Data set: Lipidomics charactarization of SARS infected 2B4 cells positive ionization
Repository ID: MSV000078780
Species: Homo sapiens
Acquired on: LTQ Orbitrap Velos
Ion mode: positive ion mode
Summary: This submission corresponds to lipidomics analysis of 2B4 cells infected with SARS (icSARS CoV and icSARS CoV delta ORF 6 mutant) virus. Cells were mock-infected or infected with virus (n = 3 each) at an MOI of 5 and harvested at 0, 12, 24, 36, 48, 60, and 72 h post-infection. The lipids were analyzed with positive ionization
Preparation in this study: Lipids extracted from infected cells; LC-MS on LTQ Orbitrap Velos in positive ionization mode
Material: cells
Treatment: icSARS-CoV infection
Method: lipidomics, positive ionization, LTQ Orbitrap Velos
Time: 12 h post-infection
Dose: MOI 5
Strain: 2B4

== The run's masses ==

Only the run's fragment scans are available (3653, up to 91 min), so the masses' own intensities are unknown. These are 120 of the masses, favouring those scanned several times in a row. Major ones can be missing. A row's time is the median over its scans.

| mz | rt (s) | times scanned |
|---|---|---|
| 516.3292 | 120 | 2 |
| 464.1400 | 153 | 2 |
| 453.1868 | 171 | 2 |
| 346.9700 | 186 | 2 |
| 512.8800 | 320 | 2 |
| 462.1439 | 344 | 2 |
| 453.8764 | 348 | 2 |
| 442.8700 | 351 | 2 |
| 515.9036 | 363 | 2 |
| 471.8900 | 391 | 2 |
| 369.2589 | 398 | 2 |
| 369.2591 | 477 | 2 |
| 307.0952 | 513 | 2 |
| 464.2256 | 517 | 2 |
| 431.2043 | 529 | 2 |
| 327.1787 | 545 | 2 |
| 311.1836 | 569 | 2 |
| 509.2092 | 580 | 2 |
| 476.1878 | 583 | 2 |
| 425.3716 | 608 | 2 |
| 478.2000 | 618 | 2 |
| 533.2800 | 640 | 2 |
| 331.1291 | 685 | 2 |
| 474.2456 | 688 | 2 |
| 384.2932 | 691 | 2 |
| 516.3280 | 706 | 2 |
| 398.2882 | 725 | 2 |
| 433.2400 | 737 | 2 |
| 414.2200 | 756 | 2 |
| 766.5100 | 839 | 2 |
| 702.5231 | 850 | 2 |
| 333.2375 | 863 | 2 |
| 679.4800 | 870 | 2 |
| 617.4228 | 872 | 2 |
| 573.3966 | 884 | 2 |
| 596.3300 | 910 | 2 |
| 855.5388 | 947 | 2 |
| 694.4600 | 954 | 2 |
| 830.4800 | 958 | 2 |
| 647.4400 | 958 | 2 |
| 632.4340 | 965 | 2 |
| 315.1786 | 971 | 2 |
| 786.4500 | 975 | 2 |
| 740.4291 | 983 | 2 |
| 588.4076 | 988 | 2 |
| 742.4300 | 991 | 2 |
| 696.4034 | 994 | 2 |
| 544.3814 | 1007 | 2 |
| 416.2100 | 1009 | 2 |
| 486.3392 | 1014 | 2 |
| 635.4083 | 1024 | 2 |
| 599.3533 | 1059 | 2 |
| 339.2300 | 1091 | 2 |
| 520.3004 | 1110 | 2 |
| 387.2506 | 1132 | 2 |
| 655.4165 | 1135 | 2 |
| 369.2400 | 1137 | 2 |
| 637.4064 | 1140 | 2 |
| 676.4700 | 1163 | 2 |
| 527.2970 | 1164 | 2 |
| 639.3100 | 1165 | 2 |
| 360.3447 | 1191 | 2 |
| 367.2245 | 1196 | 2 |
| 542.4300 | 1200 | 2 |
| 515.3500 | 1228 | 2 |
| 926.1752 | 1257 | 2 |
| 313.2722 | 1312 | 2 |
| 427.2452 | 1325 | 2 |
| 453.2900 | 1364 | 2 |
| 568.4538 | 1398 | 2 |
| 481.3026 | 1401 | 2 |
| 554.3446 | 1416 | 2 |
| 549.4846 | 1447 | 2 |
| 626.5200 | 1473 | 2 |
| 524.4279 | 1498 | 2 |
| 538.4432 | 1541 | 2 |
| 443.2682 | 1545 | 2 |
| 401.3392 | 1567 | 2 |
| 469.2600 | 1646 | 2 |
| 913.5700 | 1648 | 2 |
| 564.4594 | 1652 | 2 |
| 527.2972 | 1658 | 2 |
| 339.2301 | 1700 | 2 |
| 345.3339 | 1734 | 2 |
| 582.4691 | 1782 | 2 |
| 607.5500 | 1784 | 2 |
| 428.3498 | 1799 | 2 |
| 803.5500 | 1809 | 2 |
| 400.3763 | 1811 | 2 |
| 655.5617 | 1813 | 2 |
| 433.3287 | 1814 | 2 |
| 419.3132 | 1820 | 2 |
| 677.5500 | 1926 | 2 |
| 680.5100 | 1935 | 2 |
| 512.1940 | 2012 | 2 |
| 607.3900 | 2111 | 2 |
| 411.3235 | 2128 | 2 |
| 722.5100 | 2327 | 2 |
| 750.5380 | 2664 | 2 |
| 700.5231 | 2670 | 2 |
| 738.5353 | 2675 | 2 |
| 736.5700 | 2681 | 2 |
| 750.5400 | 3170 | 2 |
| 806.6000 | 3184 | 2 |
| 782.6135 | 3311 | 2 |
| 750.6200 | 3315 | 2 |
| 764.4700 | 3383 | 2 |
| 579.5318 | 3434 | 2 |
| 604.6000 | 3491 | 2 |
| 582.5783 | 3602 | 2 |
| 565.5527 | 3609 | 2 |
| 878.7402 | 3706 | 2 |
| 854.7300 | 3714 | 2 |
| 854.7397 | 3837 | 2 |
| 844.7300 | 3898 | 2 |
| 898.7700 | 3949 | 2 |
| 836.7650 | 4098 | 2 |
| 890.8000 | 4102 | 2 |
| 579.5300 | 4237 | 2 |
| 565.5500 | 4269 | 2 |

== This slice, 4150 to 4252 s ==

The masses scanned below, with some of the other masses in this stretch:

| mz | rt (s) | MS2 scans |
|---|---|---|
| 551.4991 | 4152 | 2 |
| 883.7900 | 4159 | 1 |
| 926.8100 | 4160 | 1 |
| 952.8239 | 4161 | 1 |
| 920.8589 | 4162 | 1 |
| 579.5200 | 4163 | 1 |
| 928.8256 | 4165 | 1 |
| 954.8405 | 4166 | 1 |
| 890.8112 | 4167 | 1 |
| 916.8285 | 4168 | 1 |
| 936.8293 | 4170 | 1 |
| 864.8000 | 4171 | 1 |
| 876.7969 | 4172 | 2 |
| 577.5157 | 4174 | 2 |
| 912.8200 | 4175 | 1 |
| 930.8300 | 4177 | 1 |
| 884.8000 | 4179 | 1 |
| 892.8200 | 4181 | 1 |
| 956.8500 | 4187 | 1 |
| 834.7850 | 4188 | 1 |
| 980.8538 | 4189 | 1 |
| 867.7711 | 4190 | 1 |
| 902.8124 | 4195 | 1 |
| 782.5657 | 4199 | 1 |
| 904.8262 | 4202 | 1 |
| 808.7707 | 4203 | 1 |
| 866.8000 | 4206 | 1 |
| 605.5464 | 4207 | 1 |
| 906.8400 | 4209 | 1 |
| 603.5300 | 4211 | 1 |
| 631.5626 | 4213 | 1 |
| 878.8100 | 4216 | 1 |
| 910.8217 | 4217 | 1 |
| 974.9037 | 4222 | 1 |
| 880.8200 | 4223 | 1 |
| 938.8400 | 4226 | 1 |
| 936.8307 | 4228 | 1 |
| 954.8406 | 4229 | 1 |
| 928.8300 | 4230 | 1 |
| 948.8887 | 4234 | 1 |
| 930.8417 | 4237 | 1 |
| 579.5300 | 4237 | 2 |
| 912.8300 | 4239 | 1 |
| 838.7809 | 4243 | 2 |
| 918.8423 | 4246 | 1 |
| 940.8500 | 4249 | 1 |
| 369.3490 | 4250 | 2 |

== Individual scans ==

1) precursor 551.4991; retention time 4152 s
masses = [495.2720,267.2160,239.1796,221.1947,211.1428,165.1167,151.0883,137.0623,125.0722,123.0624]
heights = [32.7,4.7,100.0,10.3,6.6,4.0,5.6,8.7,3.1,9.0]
The ion is C35H67O4+. A better scan would help confirm this.

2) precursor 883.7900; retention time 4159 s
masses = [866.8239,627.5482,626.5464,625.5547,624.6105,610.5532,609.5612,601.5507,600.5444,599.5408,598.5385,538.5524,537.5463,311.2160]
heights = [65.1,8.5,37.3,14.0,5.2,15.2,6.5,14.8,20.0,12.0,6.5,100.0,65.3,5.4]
Best ion formula, uncertain: C57H104NO5+. The selected precursor is its M+1 isotope peak.

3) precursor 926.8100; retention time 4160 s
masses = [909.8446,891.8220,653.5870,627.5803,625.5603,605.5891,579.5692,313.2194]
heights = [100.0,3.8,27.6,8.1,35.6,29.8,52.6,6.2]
Best ion formula, uncertain: C59H108NO6+. A better scan would help confirm this.

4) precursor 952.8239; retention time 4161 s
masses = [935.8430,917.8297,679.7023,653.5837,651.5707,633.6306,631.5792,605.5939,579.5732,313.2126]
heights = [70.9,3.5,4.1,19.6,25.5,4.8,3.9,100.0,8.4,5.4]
Best ion formula, uncertain: C61H110NO6+. A better scan would help confirm this.

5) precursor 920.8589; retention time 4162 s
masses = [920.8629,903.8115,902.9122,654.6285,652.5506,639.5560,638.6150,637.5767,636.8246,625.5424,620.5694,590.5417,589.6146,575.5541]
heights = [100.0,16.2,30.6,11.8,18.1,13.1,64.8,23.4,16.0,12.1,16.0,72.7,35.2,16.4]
Best ion formula, uncertain: C58H114NO6+.

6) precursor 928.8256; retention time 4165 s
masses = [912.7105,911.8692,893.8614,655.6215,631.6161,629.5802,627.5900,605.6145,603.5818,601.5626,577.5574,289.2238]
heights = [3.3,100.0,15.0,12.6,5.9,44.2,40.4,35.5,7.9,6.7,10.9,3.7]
Best ion formula, uncertain: C59H110NO6+. A better scan would help confirm this.

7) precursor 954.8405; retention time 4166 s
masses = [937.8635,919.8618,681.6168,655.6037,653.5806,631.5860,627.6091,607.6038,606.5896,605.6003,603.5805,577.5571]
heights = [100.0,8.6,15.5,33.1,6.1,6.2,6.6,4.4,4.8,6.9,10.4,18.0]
Best ion formula, uncertain: C61H112NO6+. Much of the strong signal is not assigned to this ion.

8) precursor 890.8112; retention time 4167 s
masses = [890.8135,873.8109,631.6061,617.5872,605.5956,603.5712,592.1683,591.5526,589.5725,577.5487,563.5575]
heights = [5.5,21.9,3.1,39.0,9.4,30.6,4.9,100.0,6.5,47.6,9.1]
The ion is C56H108NO6+. A better scan would help confirm this.

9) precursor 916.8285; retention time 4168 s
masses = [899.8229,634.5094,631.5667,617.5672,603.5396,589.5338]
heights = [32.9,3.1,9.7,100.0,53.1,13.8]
Best ion formula, uncertain: C58H110NO6+. Likely class: Glycerolipids.
Fragment ions:
  m/z 617.5672 C37H77O6+
  m/z 899.8229 C58H109NO5+•

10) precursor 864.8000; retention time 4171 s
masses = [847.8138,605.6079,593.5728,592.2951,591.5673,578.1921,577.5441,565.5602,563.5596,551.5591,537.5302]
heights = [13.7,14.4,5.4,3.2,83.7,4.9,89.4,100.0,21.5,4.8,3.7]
Best ion formula, uncertain: C54H106NO6+.

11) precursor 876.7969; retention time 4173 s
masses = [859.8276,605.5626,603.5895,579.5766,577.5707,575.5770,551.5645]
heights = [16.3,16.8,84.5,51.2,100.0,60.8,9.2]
The ion is C55H106NO6+. A better scan would help confirm this.

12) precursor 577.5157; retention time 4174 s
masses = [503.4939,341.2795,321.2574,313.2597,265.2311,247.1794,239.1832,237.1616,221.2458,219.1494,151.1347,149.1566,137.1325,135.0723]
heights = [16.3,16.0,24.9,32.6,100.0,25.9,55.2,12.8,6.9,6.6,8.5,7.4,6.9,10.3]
The ion is C37H69O4+. A better scan would help confirm this.

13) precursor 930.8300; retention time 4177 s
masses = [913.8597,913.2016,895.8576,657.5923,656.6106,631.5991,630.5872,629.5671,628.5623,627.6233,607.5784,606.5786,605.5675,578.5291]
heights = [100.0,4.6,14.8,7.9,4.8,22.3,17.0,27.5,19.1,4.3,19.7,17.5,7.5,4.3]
Best ion formula, uncertain: C59H110NO6+. The selected precursor is its M+2 isotope peak.

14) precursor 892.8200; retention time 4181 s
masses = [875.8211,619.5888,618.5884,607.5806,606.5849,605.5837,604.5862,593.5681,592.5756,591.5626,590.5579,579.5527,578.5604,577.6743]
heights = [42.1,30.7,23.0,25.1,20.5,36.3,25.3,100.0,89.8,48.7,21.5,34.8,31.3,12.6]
Best ion formula, uncertain: C56H108NO6+. The selected precursor is its M+2 isotope peak.

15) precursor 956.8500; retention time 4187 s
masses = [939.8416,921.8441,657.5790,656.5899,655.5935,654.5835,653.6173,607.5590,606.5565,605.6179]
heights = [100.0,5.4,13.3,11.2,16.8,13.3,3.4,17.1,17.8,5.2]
Best ion formula, uncertain: C61H112NO6+. The selected precursor is its M+2 isotope peak.

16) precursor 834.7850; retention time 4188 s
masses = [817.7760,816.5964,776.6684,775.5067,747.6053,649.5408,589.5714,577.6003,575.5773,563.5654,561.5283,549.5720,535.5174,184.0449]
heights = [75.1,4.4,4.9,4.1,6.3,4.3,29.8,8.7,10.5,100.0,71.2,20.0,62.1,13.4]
Best ion formula, uncertain: C53H104NO5+.

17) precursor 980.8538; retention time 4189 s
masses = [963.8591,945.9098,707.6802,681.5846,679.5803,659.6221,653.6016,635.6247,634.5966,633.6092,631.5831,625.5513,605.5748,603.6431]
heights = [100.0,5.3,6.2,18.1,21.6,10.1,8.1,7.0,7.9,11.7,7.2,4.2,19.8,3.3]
Best ion formula, uncertain: C63H114NO6+. A better scan would help confirm this.
Fragment ions:
  m/z 625.5513 C42H73O3+
  m/z 631.5831 C38H79O6+
  m/z 653.6016 C41H81O5+
  m/z 963.8591 C63H113NO5+•

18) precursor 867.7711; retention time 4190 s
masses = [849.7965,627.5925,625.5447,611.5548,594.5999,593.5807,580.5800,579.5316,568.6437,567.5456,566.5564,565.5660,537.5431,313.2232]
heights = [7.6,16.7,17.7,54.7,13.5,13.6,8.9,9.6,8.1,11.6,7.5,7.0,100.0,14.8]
Best ion formula, uncertain: C57H103O5+. A better scan would help confirm this.

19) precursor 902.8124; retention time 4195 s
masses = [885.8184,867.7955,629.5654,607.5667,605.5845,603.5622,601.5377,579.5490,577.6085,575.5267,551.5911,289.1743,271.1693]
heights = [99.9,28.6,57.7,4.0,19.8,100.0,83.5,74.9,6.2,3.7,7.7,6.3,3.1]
The ion is C57H108NO6+.

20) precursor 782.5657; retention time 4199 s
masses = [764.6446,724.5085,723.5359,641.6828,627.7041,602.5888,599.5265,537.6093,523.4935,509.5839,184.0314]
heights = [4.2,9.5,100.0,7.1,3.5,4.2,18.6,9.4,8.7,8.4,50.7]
Best ion formula, uncertain: C44H81NO8P+.

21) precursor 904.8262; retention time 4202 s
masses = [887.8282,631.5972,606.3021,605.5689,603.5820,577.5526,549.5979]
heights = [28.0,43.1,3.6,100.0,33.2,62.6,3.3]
Best ion formula, uncertain: C57H110NO6+.
Fragment ions:
  m/z 577.5526 C38H73O3+
  m/z 631.5972 C42H79O3+
  m/z 887.8282 C57H109NO5+•

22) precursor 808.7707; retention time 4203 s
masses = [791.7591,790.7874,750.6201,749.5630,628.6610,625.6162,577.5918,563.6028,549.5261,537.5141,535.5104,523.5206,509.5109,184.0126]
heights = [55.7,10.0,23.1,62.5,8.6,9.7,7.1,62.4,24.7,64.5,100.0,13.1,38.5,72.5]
Best ion formula, uncertain: C51H102NO5+.

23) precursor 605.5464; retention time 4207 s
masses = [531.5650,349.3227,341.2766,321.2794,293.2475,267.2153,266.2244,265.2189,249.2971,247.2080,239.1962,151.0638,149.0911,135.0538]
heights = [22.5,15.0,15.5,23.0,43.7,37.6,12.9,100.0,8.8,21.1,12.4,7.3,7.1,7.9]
Best ion formula, uncertain: C39H73O4+.

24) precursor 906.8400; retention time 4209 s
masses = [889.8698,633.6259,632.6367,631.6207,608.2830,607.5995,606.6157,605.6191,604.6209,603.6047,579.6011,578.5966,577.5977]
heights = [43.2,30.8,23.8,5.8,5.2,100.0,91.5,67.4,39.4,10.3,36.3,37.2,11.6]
Best ion formula, uncertain: C57H112NO6+. A better scan would help confirm this.
Fragment ions:
  m/z 603.6047 C41H79O2+
  m/z 605.6191 C41H81O2+
  m/z 606.6157 C40H80NO2+
  m/z 607.5995 C40H79O3+

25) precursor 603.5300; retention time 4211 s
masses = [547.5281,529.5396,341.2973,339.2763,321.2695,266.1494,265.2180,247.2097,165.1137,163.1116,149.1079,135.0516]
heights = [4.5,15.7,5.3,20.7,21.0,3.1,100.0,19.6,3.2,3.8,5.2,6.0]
Best ion formula, uncertain: C39H71O4+. A better scan would help confirm this.

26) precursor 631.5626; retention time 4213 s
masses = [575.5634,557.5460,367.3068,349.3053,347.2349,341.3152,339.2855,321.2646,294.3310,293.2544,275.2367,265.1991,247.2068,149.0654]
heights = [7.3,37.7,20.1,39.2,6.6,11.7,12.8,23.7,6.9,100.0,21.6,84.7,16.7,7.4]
Best ion formula, uncertain: C41H75O4+. A better scan would help confirm this.

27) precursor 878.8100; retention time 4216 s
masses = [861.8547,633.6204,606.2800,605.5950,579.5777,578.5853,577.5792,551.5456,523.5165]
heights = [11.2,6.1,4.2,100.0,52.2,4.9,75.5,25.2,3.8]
Best ion formula, uncertain: C55H108NO6+. A better scan would help confirm this.

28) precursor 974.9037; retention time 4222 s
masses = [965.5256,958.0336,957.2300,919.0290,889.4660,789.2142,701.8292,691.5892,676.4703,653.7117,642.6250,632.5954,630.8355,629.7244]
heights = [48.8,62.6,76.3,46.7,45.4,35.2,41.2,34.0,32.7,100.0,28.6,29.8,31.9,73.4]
Best ion formula, uncertain: C62H120NO6+.

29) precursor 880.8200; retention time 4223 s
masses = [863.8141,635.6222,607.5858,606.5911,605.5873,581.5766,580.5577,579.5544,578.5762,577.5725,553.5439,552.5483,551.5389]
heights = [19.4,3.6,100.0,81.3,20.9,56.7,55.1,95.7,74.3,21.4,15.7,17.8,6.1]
Best ion formula, uncertain: C55H108NO6+. The selected precursor is its M+2 isotope peak.

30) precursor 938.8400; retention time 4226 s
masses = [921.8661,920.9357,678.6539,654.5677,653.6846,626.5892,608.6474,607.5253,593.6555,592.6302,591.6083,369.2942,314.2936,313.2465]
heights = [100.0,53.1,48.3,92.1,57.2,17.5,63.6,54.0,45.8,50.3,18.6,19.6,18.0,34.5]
Best ion formula, uncertain: C61H110NO5+. The selected precursor is its M+2 isotope peak.

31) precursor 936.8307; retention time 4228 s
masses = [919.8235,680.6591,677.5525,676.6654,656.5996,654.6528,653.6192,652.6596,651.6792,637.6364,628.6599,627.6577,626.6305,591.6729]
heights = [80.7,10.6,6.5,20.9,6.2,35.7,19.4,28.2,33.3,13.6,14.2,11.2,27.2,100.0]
Best ion formula, uncertain: C61H110NO5+. A better scan would help confirm this.

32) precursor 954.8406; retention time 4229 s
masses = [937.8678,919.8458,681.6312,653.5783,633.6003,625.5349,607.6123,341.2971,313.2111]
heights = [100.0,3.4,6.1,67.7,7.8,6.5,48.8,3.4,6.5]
The ion is C61H112NO6+. A better scan would help confirm this.

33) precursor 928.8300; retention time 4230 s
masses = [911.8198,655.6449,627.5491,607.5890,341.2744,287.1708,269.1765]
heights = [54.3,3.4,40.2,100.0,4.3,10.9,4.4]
Best ion formula, uncertain: C59H110NO6+. A better scan would help confirm this.

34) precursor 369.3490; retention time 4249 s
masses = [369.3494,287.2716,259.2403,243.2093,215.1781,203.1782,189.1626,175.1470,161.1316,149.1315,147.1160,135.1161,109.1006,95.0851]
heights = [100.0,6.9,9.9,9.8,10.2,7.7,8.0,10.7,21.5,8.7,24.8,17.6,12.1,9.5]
The ion is C27H45+. Likely class: Steroids and steroid derivatives.
Fragment ions:
  m/z 95.0851 C7H11+
  m/z 109.1006 C8H13+
  m/z 135.1161 C10H15+
  m/z 147.1160 C11H15+
  m/z 149.1315 C11H17+
  m/z 161.1316 C12H17+
  m/z 175.1470 C13H19+ (loss of C14H26)
  m/z 189.1626 C14H21+ (loss of C13H24)
  m/z 203.1782 C15H23+ (loss of C12H22)
  m/z 215.1781 C16H23+ (loss of C11H22)
  m/z 243.2093 C18H27+ (loss of C9H18)
  m/z 259.2403 C19H31+ (loss of C8H14)
  m/z 287.2716 C21H35+ (loss of C6H10)
  m/z 369.3494 C27H45+ (precursor)

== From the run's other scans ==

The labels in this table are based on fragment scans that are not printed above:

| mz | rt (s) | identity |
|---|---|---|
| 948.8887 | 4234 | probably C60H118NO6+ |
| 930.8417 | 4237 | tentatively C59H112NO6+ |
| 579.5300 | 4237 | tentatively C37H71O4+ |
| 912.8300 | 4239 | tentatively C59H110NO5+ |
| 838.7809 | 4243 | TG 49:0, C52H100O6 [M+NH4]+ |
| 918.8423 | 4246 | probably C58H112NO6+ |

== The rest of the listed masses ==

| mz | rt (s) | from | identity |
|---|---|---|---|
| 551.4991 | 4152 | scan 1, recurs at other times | probably C35H67O4+ (perhaps background, or a peak's tail) |
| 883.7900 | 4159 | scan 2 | perhaps an isotope peak of C57H104NO5+ |
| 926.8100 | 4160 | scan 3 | tentatively C59H108NO6+ |
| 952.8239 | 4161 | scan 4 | tentatively C61H110NO6+ |
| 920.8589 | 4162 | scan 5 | tentatively C58H114NO6+ |
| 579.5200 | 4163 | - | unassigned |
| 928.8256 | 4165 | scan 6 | tentatively C59H110NO6+ |
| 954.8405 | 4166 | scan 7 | tentatively C61H112NO6+ (the spectrum may be mixed) |
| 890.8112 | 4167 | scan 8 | probably C56H108NO6+ |
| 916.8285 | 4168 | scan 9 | tentatively C58H110NO6+ |
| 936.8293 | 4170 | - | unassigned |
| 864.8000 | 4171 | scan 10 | tentatively C54H106NO6+ |
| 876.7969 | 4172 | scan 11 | probably C55H106NO6+ |
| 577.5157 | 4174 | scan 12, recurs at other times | probably C37H69O4+ (perhaps background, or a peak's tail) |
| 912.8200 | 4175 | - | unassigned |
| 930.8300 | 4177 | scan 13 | perhaps an isotope peak of C59H110NO6+ |
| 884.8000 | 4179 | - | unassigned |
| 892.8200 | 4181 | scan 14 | perhaps an isotope peak of C56H108NO6+ |
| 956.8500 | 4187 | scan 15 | perhaps an isotope peak of C61H112NO6+ |
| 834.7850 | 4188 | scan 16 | tentatively C53H104NO5+ |
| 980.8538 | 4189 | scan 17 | tentatively C63H114NO6+ |
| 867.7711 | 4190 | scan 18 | tentatively C57H103O5+ |
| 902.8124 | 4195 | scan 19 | probably C57H108NO6+ |
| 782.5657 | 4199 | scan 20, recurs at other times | tentatively C44H81NO8P+ (perhaps background, or a peak's tail) |
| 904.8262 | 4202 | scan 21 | tentatively C57H110NO6+ |
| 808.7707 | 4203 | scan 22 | tentatively C51H102NO5+ |
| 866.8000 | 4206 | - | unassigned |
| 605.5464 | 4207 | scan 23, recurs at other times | tentatively C39H73O4+ (perhaps background, or a peak's tail) |
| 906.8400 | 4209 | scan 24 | tentatively C57H112NO6+ |
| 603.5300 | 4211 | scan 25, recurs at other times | tentatively C39H71O4+ (perhaps background, or a peak's tail) |
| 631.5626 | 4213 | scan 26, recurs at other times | tentatively C41H75O4+ (perhaps background, or a peak's tail) |
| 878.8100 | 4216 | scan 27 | tentatively C55H108NO6+ |
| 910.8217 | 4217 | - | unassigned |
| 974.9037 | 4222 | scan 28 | tentatively C62H120NO6+ |
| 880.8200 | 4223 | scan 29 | perhaps an isotope peak of C55H108NO6+ |
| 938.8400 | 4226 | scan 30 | perhaps an isotope peak of C61H110NO5+ |
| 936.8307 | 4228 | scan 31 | tentatively C61H110NO5+ |
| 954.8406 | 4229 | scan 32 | probably C61H112NO6+ |
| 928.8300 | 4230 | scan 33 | tentatively C59H110NO6+ |
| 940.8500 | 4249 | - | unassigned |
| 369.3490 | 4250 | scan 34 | C27H45+ |